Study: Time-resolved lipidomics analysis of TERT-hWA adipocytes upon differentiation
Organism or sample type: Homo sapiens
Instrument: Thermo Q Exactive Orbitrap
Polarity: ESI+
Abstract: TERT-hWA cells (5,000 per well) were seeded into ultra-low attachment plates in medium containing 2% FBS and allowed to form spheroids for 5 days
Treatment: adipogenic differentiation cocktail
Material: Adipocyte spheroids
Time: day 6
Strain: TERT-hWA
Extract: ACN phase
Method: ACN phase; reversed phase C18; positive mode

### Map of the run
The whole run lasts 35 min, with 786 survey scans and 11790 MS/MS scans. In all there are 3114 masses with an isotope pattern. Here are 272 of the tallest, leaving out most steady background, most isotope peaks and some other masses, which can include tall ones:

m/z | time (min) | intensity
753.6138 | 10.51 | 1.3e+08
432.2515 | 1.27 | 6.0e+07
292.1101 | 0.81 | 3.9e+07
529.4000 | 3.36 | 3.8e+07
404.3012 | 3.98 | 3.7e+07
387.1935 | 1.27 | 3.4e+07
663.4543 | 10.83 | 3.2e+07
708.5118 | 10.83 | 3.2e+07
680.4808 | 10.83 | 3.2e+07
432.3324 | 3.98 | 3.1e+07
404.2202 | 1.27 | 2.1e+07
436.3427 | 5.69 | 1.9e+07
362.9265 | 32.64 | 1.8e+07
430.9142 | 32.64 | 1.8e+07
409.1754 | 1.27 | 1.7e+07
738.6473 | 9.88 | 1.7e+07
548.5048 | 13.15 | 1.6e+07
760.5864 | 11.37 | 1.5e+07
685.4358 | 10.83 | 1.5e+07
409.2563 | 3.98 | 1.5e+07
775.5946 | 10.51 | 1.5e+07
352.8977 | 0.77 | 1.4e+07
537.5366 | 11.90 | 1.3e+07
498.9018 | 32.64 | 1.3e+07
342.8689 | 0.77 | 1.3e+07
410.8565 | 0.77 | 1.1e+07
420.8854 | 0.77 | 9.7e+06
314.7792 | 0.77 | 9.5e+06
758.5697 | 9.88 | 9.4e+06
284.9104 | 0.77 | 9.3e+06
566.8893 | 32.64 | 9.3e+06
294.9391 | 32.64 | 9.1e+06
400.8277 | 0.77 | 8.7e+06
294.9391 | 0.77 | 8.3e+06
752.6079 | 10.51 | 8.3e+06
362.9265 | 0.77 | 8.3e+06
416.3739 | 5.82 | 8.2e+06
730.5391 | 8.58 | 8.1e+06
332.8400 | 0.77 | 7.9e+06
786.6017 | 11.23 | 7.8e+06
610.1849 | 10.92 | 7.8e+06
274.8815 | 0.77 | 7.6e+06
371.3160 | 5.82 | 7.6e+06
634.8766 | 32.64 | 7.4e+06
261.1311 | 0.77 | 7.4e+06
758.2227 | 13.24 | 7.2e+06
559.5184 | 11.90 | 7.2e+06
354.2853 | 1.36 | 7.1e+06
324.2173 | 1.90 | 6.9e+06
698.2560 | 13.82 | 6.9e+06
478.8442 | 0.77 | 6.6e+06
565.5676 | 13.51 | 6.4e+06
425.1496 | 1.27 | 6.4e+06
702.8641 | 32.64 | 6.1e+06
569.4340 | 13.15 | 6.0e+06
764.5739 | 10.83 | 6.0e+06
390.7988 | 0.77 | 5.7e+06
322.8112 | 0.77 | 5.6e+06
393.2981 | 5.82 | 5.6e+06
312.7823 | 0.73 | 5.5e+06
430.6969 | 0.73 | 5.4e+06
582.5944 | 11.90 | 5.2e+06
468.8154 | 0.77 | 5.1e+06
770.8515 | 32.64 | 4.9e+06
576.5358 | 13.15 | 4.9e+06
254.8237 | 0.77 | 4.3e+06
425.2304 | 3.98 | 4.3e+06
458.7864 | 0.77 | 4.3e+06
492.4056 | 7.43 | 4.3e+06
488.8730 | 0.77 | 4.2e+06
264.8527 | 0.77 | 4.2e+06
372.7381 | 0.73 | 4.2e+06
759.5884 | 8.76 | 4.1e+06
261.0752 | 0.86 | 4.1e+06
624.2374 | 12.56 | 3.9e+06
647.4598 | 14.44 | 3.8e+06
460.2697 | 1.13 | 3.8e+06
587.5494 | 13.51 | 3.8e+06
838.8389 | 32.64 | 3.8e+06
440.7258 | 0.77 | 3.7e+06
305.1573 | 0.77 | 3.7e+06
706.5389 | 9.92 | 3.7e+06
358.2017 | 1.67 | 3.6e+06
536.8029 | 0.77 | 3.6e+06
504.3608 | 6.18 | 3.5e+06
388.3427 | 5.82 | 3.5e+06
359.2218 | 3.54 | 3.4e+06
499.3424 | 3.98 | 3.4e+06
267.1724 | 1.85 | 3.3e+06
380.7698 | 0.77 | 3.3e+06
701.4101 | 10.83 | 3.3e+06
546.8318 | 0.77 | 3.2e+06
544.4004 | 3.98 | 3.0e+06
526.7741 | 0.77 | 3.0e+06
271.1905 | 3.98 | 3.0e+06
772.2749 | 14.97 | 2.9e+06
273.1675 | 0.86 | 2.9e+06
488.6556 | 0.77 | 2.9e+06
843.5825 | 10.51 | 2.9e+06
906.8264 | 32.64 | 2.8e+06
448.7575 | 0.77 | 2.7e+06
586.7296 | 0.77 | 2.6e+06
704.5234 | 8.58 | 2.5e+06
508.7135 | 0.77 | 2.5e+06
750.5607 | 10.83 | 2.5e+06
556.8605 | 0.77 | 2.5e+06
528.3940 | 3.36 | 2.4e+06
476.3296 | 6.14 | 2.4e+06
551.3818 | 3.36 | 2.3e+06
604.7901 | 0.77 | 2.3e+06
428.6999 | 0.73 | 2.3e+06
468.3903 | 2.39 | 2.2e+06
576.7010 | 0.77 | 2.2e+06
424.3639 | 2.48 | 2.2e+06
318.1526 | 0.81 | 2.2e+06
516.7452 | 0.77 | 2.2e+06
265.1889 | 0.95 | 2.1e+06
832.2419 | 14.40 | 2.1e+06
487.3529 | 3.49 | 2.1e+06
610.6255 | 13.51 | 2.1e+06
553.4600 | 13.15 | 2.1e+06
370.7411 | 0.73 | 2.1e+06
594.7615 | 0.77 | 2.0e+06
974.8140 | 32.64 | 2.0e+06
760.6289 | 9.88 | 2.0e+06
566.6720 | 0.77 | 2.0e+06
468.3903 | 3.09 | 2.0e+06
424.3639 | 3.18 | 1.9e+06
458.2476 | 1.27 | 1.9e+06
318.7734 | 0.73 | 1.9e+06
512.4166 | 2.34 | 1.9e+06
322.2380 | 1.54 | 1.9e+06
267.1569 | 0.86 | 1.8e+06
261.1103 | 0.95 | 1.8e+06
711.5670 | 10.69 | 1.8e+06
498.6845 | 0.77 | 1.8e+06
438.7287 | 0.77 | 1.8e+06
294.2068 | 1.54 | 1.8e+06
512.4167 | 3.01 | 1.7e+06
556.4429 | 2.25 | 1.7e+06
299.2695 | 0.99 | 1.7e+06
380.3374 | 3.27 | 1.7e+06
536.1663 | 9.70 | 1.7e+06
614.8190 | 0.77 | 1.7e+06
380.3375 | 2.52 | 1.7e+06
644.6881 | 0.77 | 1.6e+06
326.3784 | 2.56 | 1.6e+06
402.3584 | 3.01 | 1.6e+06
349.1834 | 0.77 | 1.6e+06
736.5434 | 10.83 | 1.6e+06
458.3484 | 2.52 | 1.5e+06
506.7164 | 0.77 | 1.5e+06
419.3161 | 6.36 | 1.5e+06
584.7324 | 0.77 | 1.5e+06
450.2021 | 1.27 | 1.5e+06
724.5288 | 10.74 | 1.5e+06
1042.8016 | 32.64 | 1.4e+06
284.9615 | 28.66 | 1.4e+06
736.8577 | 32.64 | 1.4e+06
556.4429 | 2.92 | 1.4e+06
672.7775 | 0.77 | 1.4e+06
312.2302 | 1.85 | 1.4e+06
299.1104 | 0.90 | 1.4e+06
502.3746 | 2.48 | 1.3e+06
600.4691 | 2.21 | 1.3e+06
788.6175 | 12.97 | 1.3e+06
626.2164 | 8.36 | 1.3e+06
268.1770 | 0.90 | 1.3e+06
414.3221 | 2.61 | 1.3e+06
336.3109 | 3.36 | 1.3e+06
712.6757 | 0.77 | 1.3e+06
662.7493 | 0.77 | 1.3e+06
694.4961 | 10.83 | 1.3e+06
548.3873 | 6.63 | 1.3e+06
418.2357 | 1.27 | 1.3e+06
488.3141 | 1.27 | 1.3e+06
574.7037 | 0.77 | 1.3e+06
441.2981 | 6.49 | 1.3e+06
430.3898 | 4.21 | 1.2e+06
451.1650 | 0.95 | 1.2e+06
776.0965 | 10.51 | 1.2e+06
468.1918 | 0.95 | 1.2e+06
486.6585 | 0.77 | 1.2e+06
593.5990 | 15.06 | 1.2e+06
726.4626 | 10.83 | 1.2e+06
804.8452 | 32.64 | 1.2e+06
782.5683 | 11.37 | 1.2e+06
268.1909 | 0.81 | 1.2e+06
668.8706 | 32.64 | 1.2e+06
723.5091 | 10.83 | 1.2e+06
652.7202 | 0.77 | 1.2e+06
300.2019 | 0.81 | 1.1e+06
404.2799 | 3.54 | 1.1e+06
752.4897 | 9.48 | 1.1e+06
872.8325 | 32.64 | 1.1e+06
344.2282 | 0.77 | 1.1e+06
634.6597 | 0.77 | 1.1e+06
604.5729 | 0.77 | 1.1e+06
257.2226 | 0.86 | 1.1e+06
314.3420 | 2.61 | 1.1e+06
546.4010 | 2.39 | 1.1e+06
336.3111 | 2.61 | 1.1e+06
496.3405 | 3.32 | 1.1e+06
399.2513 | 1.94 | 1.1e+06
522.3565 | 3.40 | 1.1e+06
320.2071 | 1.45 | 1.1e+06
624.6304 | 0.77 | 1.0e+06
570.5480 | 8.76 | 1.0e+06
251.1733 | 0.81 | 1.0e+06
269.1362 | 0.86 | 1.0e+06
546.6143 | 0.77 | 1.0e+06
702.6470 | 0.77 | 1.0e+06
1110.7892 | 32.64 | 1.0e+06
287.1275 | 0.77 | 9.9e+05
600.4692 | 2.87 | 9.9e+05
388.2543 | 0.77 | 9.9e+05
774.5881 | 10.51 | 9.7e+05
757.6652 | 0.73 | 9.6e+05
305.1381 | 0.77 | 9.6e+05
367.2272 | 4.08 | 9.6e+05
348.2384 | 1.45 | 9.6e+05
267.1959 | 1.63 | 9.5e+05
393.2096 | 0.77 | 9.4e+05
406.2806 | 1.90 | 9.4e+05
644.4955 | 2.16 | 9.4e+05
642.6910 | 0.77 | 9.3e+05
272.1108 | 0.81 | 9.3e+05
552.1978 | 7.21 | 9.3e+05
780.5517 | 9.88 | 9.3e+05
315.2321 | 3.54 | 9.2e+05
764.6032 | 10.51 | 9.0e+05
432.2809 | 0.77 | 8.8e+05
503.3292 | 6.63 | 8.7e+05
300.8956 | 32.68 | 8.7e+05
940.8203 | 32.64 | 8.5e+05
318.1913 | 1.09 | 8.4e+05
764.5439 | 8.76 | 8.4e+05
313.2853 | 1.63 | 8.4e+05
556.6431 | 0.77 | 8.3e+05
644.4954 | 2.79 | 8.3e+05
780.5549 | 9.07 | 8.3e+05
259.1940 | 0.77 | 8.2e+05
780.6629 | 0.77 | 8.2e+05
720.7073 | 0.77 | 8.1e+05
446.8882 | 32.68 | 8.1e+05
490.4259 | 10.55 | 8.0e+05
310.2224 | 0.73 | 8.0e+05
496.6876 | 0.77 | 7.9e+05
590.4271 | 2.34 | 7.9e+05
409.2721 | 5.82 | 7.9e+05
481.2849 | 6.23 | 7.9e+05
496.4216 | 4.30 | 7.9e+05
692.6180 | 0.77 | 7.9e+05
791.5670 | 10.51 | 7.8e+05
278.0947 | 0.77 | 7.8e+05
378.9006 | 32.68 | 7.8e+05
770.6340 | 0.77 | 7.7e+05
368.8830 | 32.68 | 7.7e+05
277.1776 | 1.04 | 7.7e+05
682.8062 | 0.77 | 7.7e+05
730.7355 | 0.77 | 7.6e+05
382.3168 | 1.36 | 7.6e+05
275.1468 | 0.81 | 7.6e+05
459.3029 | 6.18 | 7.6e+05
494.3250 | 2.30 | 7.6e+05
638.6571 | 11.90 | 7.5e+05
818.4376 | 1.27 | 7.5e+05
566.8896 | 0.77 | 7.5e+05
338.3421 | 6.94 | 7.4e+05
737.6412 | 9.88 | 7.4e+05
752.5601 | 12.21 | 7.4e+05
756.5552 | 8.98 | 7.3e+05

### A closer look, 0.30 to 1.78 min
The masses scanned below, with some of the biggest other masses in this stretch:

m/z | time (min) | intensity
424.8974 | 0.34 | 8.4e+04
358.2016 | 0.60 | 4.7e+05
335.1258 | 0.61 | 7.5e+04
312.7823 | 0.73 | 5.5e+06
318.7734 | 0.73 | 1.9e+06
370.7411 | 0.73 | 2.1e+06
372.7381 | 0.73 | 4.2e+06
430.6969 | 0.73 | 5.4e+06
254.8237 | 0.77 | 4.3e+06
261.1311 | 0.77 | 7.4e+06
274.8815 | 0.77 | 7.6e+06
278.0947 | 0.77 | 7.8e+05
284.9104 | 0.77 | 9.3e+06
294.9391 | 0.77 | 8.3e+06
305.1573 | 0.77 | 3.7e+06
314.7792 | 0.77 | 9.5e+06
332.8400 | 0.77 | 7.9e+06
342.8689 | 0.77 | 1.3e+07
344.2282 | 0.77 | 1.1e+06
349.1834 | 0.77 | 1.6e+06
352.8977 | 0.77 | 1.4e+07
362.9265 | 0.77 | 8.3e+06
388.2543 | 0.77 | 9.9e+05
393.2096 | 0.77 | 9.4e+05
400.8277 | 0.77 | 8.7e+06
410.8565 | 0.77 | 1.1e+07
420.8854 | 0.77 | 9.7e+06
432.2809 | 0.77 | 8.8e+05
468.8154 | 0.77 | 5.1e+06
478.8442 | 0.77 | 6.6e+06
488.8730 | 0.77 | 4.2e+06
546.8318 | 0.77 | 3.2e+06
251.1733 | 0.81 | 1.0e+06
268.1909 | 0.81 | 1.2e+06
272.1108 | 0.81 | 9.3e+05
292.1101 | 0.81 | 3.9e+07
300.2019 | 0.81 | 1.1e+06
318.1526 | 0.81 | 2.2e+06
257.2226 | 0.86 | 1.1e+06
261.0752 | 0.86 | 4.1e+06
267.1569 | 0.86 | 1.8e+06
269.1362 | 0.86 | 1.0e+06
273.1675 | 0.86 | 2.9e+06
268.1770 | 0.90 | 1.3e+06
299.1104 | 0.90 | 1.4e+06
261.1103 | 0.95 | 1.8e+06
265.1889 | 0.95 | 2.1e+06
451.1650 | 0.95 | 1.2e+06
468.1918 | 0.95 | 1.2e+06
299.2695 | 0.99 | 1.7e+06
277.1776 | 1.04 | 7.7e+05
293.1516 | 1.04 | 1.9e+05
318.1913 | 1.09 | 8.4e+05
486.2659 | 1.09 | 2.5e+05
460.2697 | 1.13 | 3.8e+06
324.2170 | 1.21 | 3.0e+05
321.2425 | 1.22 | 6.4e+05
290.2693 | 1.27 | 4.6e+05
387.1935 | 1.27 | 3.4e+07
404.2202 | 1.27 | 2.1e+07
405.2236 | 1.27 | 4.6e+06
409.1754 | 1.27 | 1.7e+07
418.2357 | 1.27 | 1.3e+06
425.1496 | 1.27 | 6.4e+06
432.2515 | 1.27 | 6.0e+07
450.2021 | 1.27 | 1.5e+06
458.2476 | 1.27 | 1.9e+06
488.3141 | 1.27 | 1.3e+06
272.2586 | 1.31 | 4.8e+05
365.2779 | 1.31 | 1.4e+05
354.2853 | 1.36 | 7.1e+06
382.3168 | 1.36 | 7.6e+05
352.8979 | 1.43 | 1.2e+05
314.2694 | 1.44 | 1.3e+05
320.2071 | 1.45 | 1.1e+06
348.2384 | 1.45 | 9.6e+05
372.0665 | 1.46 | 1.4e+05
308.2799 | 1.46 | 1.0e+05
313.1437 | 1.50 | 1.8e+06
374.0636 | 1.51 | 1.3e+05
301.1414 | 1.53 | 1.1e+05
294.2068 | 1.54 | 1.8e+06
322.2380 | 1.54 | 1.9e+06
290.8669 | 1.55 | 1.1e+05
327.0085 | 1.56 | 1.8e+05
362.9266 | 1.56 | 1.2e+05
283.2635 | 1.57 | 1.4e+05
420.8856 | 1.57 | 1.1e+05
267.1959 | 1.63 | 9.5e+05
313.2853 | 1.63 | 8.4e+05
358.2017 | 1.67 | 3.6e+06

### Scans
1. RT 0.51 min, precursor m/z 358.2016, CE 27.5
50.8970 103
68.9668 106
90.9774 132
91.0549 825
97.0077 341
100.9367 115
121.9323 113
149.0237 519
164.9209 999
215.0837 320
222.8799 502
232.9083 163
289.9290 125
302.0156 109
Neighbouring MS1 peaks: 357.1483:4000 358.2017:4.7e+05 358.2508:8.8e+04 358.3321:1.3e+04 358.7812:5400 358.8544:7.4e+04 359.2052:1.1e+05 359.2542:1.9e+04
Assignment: Tentative composition C21H28NO4+. This scan alone may not settle the call. Some main peaks are unassigned, so the spectrum may be mixed.

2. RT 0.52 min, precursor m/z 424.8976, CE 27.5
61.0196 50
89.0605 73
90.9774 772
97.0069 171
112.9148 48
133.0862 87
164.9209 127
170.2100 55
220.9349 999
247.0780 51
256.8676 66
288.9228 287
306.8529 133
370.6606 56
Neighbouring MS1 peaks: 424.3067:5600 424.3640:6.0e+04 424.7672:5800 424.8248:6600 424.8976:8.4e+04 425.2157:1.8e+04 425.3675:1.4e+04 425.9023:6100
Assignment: Likely inorganic or metal-containing ion. This scan alone may not settle the call.

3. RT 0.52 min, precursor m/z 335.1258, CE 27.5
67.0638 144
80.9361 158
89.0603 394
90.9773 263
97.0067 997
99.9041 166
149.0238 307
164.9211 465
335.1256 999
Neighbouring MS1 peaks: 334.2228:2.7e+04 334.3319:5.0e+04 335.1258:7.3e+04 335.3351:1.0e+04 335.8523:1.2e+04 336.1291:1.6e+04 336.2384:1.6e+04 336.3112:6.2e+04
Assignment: The ion is C19H20NaO4+. This ion alone may not settle the call. Some main peaks are unassigned, so the spectrum may be mixed.

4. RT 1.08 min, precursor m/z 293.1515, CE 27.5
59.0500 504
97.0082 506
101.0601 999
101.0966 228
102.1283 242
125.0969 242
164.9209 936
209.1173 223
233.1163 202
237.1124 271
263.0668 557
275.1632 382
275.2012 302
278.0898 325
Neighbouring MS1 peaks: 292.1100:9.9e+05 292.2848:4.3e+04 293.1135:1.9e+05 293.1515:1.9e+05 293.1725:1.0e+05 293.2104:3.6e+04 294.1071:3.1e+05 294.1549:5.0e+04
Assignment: Tentative composition C15H26KO3+. This ion alone may not settle the call. The spectrum may be mixed.

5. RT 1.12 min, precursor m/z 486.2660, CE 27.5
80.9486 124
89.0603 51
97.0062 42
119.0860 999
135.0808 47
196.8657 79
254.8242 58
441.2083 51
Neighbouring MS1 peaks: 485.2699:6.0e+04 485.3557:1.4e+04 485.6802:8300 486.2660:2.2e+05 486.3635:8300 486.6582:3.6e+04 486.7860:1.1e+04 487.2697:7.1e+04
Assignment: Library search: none. No confident formula. Small ions: 119.0860 C9H11+, 89.0603 C4H9O2+.

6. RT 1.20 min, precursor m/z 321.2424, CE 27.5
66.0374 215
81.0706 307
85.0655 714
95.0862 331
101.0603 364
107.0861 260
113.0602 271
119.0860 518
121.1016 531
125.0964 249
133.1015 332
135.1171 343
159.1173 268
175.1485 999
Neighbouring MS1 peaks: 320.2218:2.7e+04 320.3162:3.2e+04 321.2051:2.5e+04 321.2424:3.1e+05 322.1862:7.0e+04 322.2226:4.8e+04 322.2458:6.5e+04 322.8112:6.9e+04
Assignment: Ion C20H33O3+, likely [M+H]+ of C20H32O3; structure open.
Fragment ions:
  81.0706 C6H9+
  85.0655 C5H9O+
  95.0862 C7H11+
  101.0603 C5H9O2+
  107.0861 C8H11+
  113.0602 C6H9O2+
  119.0860 C9H11+
  121.1016 C9H13+
  125.0964 C8H13O+
  133.1015 C10H13+
  135.1171 C10H15+
  159.1173 C12H15+
  175.1485 C13H19+

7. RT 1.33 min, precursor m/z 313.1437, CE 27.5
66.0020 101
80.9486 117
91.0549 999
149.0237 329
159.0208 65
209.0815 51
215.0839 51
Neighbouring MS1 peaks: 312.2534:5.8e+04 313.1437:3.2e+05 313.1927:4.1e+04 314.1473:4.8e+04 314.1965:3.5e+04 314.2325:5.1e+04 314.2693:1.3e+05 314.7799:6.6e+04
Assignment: Likely Benzyl butyl phthalate, CCCCOC(=O)c1ccccc1C(=O)OCc1ccccc1 or a close isomer (C19H20O4, [M+H]+). Class: Benzene and substituted derivatives.
Fragment ions:
  91.0549 C7H7+
  149.0237 C8H5O3+
  209.0815 C11H13O4+

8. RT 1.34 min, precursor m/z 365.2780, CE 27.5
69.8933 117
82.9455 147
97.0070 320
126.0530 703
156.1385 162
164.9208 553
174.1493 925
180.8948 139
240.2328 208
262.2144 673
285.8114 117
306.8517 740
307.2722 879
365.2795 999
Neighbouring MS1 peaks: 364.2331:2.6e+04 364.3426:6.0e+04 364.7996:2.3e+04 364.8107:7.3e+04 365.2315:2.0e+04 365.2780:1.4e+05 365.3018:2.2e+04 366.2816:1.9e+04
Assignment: Lauramidopropyl betaine, CCCCCCCCCCCC(=O)NCCC[N+](C)(C)CC(=O)[O-] or a close isomer (C19H38N2O3, [M+Na]+).
Fragment ions:
  126.0530 C4H9NNaO2+
  156.1385 C9H18NO+
  174.1493 C9H20NO2+
  240.2328 C15H30NO+
  262.2144 C15H29NNaO+
  307.2722 C17H36N2NaO+ (loss of C2H2O2)
  365.2795 C19H38N2NaO3+ (precursor)

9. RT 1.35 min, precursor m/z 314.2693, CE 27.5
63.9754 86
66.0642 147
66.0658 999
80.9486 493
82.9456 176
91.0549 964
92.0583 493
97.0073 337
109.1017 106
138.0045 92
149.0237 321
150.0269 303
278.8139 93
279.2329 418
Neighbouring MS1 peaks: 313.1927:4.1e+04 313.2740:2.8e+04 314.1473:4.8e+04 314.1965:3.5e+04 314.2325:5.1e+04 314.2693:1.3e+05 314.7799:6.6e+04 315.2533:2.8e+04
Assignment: Tentative composition C18H36NO3+. Some main peaks are unassigned, so the spectrum may be mixed. The spectrum may be mixed.

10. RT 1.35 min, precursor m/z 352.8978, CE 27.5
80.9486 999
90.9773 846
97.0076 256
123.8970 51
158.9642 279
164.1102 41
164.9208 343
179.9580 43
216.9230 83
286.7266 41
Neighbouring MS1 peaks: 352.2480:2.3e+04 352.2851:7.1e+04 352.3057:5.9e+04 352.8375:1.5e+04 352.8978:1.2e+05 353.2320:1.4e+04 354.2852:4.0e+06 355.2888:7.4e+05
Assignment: Likely inorganic or metal-containing ion.

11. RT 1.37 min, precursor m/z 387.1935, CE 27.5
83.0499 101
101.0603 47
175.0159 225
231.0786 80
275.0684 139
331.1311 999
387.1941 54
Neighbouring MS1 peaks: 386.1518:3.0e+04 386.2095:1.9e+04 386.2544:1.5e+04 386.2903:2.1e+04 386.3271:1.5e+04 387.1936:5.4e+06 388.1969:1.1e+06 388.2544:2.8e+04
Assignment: Tentative composition C21H27N2O5+.

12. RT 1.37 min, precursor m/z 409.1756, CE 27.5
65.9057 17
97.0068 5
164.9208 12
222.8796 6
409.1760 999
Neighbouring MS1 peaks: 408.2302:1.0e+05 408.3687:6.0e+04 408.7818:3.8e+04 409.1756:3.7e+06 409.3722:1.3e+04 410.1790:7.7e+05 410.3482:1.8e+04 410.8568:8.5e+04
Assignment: Comes out with scan 11, and together they fit one molecule, C21H26N2O5, as [M+H]+ there and [M+Na]+ here. That would make the ion C21H26N2NaO5+.

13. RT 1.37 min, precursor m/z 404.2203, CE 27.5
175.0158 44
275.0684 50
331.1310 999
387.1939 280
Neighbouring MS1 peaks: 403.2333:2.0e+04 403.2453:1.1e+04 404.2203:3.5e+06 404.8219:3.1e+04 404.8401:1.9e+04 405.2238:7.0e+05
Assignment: Comes out with scan 11, and the two masses fit one molecule, C21H26N2O5, as [M+H]+ there and [M+NH4]+ here. Without that clue: Likely metal adduct ion.

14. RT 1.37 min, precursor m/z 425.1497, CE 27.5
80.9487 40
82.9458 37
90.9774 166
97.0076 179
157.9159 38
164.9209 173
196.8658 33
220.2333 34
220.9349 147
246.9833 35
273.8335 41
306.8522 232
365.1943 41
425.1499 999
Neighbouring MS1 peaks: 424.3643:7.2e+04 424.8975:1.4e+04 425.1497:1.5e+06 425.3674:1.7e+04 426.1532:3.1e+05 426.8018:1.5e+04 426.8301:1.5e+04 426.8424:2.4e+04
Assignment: Comes out with scan 11, and the two masses fit one molecule, C21H26N2O5, as [M+H]+ there and [M+K]+ here. The ion is then C21H26KN2O5+.

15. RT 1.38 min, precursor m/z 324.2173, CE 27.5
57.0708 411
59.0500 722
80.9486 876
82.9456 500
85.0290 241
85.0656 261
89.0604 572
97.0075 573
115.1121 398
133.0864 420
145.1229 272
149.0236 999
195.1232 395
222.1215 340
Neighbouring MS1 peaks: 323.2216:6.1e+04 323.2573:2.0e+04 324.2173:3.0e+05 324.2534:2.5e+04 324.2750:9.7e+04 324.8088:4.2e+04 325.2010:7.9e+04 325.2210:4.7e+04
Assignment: Tentative composition C18H30NO4+.
Fragment ions:
  57.0708 C4H9+
  59.0500 C3H7O+
  85.0290 C4H5O2+
  85.0656 C5H9O+
  115.1121 C7H15O+
  145.1229 C8H17O2+
  149.0236 C8H5O3+

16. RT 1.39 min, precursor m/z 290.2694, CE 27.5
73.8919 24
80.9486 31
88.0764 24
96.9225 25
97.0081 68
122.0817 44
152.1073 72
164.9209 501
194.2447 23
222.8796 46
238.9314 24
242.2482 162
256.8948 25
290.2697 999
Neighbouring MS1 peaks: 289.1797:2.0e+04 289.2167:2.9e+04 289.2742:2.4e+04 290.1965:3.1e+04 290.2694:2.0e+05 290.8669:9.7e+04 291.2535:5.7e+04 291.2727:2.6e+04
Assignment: Tentative composition C16H36NO3+. This ion alone may not settle the call.

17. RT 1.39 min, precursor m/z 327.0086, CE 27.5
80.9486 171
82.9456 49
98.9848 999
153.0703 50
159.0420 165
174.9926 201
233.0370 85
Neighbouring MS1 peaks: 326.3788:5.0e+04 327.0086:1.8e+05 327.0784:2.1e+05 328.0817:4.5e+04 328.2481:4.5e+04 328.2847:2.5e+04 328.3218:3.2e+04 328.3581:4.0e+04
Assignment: Tentative composition C9H19Cl3O4P+. The spectrum may be mixed.

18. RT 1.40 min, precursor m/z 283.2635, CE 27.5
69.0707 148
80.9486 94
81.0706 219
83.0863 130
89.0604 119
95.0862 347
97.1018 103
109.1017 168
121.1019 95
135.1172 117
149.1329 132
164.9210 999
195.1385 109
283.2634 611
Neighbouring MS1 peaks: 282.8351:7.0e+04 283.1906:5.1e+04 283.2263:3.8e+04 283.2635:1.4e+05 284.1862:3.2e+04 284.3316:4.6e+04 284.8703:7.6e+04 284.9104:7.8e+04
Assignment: Ion C18H35O2+, likely [M+H]+ of C18H34O2; structure open. The spectrum may be mixed.
Fragment ions:
  69.0707 C5H9+
  81.0706 C6H9+
  83.0863 C6H11+
  95.0862 C7H11+
  97.1018 C7H13+
  109.1017 C8H13+
  121.1019 C9H13+
  135.1172 C10H15+
  149.1329 C11H17+
  283.2634 C18H35O2+ (precursor)

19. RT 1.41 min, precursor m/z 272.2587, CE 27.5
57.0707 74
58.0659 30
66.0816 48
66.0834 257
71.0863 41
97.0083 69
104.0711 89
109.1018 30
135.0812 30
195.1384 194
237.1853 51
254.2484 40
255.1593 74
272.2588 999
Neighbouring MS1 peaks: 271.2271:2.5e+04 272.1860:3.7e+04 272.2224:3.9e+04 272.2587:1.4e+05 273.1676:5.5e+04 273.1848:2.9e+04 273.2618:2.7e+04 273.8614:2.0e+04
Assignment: The ion is C16H34NO2+.

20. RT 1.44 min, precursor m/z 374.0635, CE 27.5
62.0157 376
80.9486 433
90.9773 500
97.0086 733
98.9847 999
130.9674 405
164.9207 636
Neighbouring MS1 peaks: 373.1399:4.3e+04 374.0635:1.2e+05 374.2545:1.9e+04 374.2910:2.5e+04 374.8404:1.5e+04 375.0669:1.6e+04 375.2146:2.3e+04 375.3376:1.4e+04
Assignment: Likely inorganic or metal-containing ion.

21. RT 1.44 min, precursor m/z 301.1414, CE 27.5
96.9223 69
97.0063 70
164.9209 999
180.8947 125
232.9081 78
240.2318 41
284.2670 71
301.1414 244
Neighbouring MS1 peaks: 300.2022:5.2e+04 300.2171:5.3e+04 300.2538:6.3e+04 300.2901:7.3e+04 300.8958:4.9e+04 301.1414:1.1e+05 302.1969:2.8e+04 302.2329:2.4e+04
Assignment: The ion is C16H22NaO4+. This ion alone may not settle the call. Some main peaks are unassigned, so the spectrum may be mixed. The spectrum may be mixed.

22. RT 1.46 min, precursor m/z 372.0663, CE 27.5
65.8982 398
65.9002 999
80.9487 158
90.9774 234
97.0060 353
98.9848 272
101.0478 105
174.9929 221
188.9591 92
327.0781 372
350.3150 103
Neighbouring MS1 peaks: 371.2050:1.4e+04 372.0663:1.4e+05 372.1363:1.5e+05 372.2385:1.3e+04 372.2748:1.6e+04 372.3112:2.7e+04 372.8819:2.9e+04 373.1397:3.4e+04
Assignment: Likely inorganic or metal-containing ion. This scan alone may not settle the call. The spectrum may be mixed.

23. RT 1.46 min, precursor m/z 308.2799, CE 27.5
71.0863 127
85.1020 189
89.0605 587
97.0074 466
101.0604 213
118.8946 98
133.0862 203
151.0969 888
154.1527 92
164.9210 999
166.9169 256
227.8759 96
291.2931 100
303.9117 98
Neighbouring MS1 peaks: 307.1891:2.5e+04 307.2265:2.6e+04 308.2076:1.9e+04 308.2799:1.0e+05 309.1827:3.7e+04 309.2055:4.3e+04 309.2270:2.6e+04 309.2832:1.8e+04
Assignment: Ion C16H38NO4+, likely [M+NH4]+ of C16H34O4; structure open. Class: Organooxygen compounds.
Candidates for C16H34O4 [M+NH4]+, with the chance of each:
  2-[2-(2-decoxyethoxy)ethoxy]ethanol, CCCCCCCCCCOCCOCCOCCO 21%
  2-[2-(2-decan-2-yloxyethoxy)ethoxy]ethanol, CCCCCCCCC(C)OCCOCCOCCO 16%
  2-[2-[2-(3-methylnonoxy)ethoxy]ethoxy]ethanol, CCCCCCC(C)CCOCCOCCOCCO 3%
  2-[2-(2-decan-3-yloxyethoxy)ethoxy]ethanol, CCCCCCCC(CC)OCCOCCOCCO 3%
  none of these 57%
Fragment ions:
  71.0863 C5H11+
  85.1020 C6H13+
  101.0604 C5H9O2+
  151.0969 C6H15O4+

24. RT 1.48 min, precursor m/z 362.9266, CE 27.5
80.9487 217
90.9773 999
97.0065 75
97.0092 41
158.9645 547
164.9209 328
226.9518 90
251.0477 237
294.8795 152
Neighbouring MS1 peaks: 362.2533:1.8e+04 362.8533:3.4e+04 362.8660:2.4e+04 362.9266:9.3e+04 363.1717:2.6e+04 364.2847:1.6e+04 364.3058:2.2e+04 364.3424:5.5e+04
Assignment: Likely salt cluster ion. The spectrum may be mixed.

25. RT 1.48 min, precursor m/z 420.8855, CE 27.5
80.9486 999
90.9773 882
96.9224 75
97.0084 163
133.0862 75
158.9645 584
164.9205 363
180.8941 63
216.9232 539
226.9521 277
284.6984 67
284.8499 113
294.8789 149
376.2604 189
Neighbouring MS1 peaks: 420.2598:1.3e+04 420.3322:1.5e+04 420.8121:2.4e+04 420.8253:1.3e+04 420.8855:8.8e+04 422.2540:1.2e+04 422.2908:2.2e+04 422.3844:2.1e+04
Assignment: Likely inorganic or metal-containing ion.

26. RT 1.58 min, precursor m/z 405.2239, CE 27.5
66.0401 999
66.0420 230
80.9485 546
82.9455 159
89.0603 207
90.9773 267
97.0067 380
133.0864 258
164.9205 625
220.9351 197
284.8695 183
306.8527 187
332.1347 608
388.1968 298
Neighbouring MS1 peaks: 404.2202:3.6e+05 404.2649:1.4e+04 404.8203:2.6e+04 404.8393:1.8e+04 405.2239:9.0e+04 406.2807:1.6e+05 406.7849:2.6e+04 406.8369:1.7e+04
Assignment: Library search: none. No confident formula. Precursor loses NH3 to 388.1968. Small ions: 133.0864 C6H13O3+, 89.0603 C4H9O2+.

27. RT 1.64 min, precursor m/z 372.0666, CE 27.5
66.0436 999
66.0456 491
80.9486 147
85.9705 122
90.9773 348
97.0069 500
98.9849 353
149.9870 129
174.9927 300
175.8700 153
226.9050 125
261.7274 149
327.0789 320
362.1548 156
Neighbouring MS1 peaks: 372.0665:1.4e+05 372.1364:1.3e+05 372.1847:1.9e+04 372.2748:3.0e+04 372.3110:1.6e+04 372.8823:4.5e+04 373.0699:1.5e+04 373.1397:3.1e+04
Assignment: Likely inorganic or metal-containing ion. This scan alone may not settle the call. The spectrum may be mixed.

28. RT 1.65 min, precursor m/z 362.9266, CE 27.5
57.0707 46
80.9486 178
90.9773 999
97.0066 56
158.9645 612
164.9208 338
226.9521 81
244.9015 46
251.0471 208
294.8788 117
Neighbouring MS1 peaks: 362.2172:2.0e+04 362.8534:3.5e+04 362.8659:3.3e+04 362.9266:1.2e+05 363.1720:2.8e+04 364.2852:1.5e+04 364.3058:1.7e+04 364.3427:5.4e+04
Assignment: Likely salt cluster ion. The spectrum may be mixed.

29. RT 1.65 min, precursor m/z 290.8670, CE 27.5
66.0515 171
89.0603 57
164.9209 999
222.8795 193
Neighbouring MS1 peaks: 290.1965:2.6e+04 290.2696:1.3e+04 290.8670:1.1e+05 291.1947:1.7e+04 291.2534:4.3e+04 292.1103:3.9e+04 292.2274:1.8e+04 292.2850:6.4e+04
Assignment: Likely inorganic or metal-containing ion.

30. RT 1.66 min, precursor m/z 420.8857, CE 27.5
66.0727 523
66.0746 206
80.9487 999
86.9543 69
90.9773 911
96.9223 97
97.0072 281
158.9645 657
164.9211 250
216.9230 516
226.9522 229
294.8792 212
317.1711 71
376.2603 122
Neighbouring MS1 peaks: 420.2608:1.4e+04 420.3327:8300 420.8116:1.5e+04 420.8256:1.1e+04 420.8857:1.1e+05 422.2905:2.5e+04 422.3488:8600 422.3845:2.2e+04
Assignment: Likely inorganic or metal-containing ion.

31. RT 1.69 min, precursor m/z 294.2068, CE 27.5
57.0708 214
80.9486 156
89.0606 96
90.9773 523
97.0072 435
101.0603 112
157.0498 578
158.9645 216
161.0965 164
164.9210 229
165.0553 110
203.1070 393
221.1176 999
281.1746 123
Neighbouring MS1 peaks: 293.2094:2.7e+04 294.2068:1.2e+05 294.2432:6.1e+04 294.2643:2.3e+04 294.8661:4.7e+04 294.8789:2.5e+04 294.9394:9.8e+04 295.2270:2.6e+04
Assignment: The ion is C17H28NO3+. Some main peaks are unassigned, so the spectrum may be mixed. The spectrum may be mixed.

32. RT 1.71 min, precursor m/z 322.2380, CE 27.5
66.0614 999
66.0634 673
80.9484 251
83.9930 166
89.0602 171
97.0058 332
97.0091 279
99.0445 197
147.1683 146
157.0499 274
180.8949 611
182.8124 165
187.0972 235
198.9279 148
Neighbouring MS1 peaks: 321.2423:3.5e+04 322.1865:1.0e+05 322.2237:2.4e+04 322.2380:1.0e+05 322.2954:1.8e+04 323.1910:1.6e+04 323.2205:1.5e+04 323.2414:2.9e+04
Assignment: Tentative composition C19H32NO3+. This scan alone may not settle the call. Some main peaks are unassigned, so the spectrum may be mixed. The spectrum may be mixed.

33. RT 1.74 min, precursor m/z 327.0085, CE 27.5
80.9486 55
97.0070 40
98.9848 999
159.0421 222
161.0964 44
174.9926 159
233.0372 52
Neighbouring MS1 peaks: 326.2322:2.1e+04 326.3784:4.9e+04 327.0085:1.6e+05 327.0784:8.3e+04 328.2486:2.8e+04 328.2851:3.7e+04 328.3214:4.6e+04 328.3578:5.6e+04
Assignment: Tentative composition C9H19Cl3O4P+. The spectrum may be mixed.

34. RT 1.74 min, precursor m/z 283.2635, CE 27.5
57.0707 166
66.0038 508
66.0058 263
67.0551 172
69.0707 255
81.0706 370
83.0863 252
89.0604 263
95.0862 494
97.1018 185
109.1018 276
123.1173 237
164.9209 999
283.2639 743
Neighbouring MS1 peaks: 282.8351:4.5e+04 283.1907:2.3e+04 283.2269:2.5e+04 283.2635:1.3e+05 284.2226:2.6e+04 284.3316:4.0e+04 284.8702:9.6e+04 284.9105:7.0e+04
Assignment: Ion C18H35O2+, likely [M+H]+ of C18H34O2; structure open.
Fragment ions:
  57.0707 C4H9+
  67.0551 C5H7+
  69.0707 C5H9+
  81.0706 C6H9+
  83.0863 C6H11+
  95.0862 C7H11+
  97.1018 C7H13+
  109.1018 C8H13+
  123.1173 C9H15+
  283.2639 C18H35O2+ (precursor)

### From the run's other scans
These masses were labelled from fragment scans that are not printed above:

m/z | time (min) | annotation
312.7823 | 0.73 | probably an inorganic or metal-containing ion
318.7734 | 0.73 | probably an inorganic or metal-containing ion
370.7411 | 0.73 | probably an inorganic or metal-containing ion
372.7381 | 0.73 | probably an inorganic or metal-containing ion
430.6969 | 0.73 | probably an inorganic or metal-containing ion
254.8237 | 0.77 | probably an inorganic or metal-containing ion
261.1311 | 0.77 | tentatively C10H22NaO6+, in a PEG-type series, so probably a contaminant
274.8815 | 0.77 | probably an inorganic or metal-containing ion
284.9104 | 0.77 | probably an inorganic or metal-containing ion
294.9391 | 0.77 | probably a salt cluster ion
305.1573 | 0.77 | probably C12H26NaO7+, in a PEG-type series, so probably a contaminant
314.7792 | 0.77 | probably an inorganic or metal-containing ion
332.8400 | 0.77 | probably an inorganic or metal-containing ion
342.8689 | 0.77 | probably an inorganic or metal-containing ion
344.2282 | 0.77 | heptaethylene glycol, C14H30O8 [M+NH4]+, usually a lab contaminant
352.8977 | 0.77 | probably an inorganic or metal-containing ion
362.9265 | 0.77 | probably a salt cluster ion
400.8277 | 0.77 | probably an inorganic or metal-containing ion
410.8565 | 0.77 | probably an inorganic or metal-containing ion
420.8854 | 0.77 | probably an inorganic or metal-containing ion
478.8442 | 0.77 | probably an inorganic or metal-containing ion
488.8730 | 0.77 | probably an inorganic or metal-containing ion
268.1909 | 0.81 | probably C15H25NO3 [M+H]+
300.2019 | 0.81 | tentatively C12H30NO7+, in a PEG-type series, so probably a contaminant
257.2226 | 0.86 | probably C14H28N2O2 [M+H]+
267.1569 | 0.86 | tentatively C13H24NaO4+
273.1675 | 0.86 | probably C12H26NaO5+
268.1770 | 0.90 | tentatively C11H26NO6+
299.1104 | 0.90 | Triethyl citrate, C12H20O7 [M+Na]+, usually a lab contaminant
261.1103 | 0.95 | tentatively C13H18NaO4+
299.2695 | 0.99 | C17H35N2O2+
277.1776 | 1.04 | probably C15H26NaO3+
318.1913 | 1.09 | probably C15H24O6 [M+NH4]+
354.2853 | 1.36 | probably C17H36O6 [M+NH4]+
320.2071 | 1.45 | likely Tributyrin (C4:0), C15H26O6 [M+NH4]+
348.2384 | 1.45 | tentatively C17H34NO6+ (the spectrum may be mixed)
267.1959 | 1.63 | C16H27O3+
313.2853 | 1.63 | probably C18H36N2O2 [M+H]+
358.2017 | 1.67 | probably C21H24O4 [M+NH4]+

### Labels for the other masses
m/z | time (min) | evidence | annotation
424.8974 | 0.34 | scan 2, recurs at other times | probably an inorganic or metal-containing ion (perhaps background, or a peak's tail)
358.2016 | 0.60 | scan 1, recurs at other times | tentatively C21H28NO4+ (the spectrum may be mixed) (perhaps background, or a peak's tail)
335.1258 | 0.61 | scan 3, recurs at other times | probably C19H20NaO4+ (the spectrum may be mixed) (perhaps background, or a peak's tail)
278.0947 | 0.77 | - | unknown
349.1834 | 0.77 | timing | probably [M+Na]+ of the molecule that gives 344.2282 (heptaethylene glycol), usually a lab contaminant
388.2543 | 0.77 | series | likely an ethoxylated polymer, one of a series with steps of C2H4O
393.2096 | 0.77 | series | likely an ethoxylated polymer, one of a series with steps of C2H4O
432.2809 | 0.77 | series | likely an ethoxylated polymer, one of a series with steps of C2H4O
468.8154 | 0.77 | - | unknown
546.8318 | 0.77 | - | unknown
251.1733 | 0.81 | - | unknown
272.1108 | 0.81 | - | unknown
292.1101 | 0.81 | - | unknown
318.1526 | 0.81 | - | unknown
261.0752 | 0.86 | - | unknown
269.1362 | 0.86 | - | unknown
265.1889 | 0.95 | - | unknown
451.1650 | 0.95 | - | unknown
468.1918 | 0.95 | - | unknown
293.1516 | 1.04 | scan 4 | tentatively C15H26KO3+ (the spectrum may be mixed)
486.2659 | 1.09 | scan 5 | unknown
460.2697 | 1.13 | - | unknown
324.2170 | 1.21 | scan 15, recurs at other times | tentatively C18H30NO4+ (perhaps background, or a peak's tail)
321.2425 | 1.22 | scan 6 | probably C20H32O3 [M+H]+
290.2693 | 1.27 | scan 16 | tentatively C16H36NO3+
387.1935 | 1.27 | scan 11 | tentatively C21H27N2O5+, which with 409.1754, 404.2202 and 425.1496 fits [M+H]+ of C21H26N2O5
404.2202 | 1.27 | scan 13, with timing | probably [M+NH4]+ of the molecule that gives 387.1935 (tentatively C21H26N2O5)
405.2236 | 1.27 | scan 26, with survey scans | probably an isotope peak of 404.2202
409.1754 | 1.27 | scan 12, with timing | probably [M+Na]+ of the molecule that gives 387.1935 (tentatively C21H26N2O5)
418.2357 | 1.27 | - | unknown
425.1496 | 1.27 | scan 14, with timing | probably [M+K]+ of the molecule that gives 387.1935 (tentatively C21H26N2O5)
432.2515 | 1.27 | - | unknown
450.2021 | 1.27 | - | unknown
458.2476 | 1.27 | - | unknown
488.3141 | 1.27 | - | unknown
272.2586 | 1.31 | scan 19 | probably C16H34NO2+
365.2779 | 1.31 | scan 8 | Lauramidopropyl betaine or an isomer, C19H38N2O3 [M+Na]+, usually a lab contaminant
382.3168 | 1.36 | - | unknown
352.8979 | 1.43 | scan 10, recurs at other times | probably an inorganic or metal-containing ion (perhaps background, or a peak's tail)
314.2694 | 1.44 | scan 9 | tentatively C18H36NO3+ (the spectrum may be mixed)
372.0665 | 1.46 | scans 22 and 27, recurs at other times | probably an inorganic or metal-containing ion (perhaps background, or a peak's tail)
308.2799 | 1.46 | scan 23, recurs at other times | probably C16H34O4 [M+NH4]+ (perhaps background, or a peak's tail)
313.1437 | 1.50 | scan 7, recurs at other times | likely Benzyl butyl phthalate or an isomer, C19H20O4 [M+H]+, usually a lab contaminant (perhaps background, or a peak's tail)
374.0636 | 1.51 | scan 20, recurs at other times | probably an inorganic or metal-containing ion (perhaps background, or a peak's tail)
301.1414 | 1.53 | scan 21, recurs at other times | probably C16H22NaO4+ (the spectrum may be mixed) (perhaps background, or a peak's tail)
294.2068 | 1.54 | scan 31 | probably C17H28NO3+ (the spectrum may be mixed)
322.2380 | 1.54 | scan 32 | tentatively C19H32NO3+ (the spectrum may be mixed)
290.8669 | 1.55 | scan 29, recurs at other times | probably an inorganic or metal-containing ion (perhaps background, or a peak's tail)
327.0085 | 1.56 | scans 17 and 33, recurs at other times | tentatively C9H19Cl3O4P+ (the spectrum may be mixed) (perhaps background, or a peak's tail)
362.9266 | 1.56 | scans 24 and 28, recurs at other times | probably a salt cluster ion (perhaps background, or a peak's tail)
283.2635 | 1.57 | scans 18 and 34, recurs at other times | probably C18H34O2 [M+H]+ (the spectrum may be mixed) (perhaps background, or a peak's tail)
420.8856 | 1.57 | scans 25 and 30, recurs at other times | probably an inorganic or metal-containing ion (perhaps background, or a peak's tail)

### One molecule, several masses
- At 0.77 min, 2 masses probably come from one molecule, heptaethylene glycol (C14H30O8), usually a lab contaminant: 344.2282 [M+NH4]+ and 349.1834 [M+Na]+.
- At 1.27 min, 4 masses probably come from one molecule, C21H26N2O5: 387.1935 [M+H]+, 409.1754 [M+Na]+, 404.2202 [M+NH4]+ and 425.1496 [M+K]+.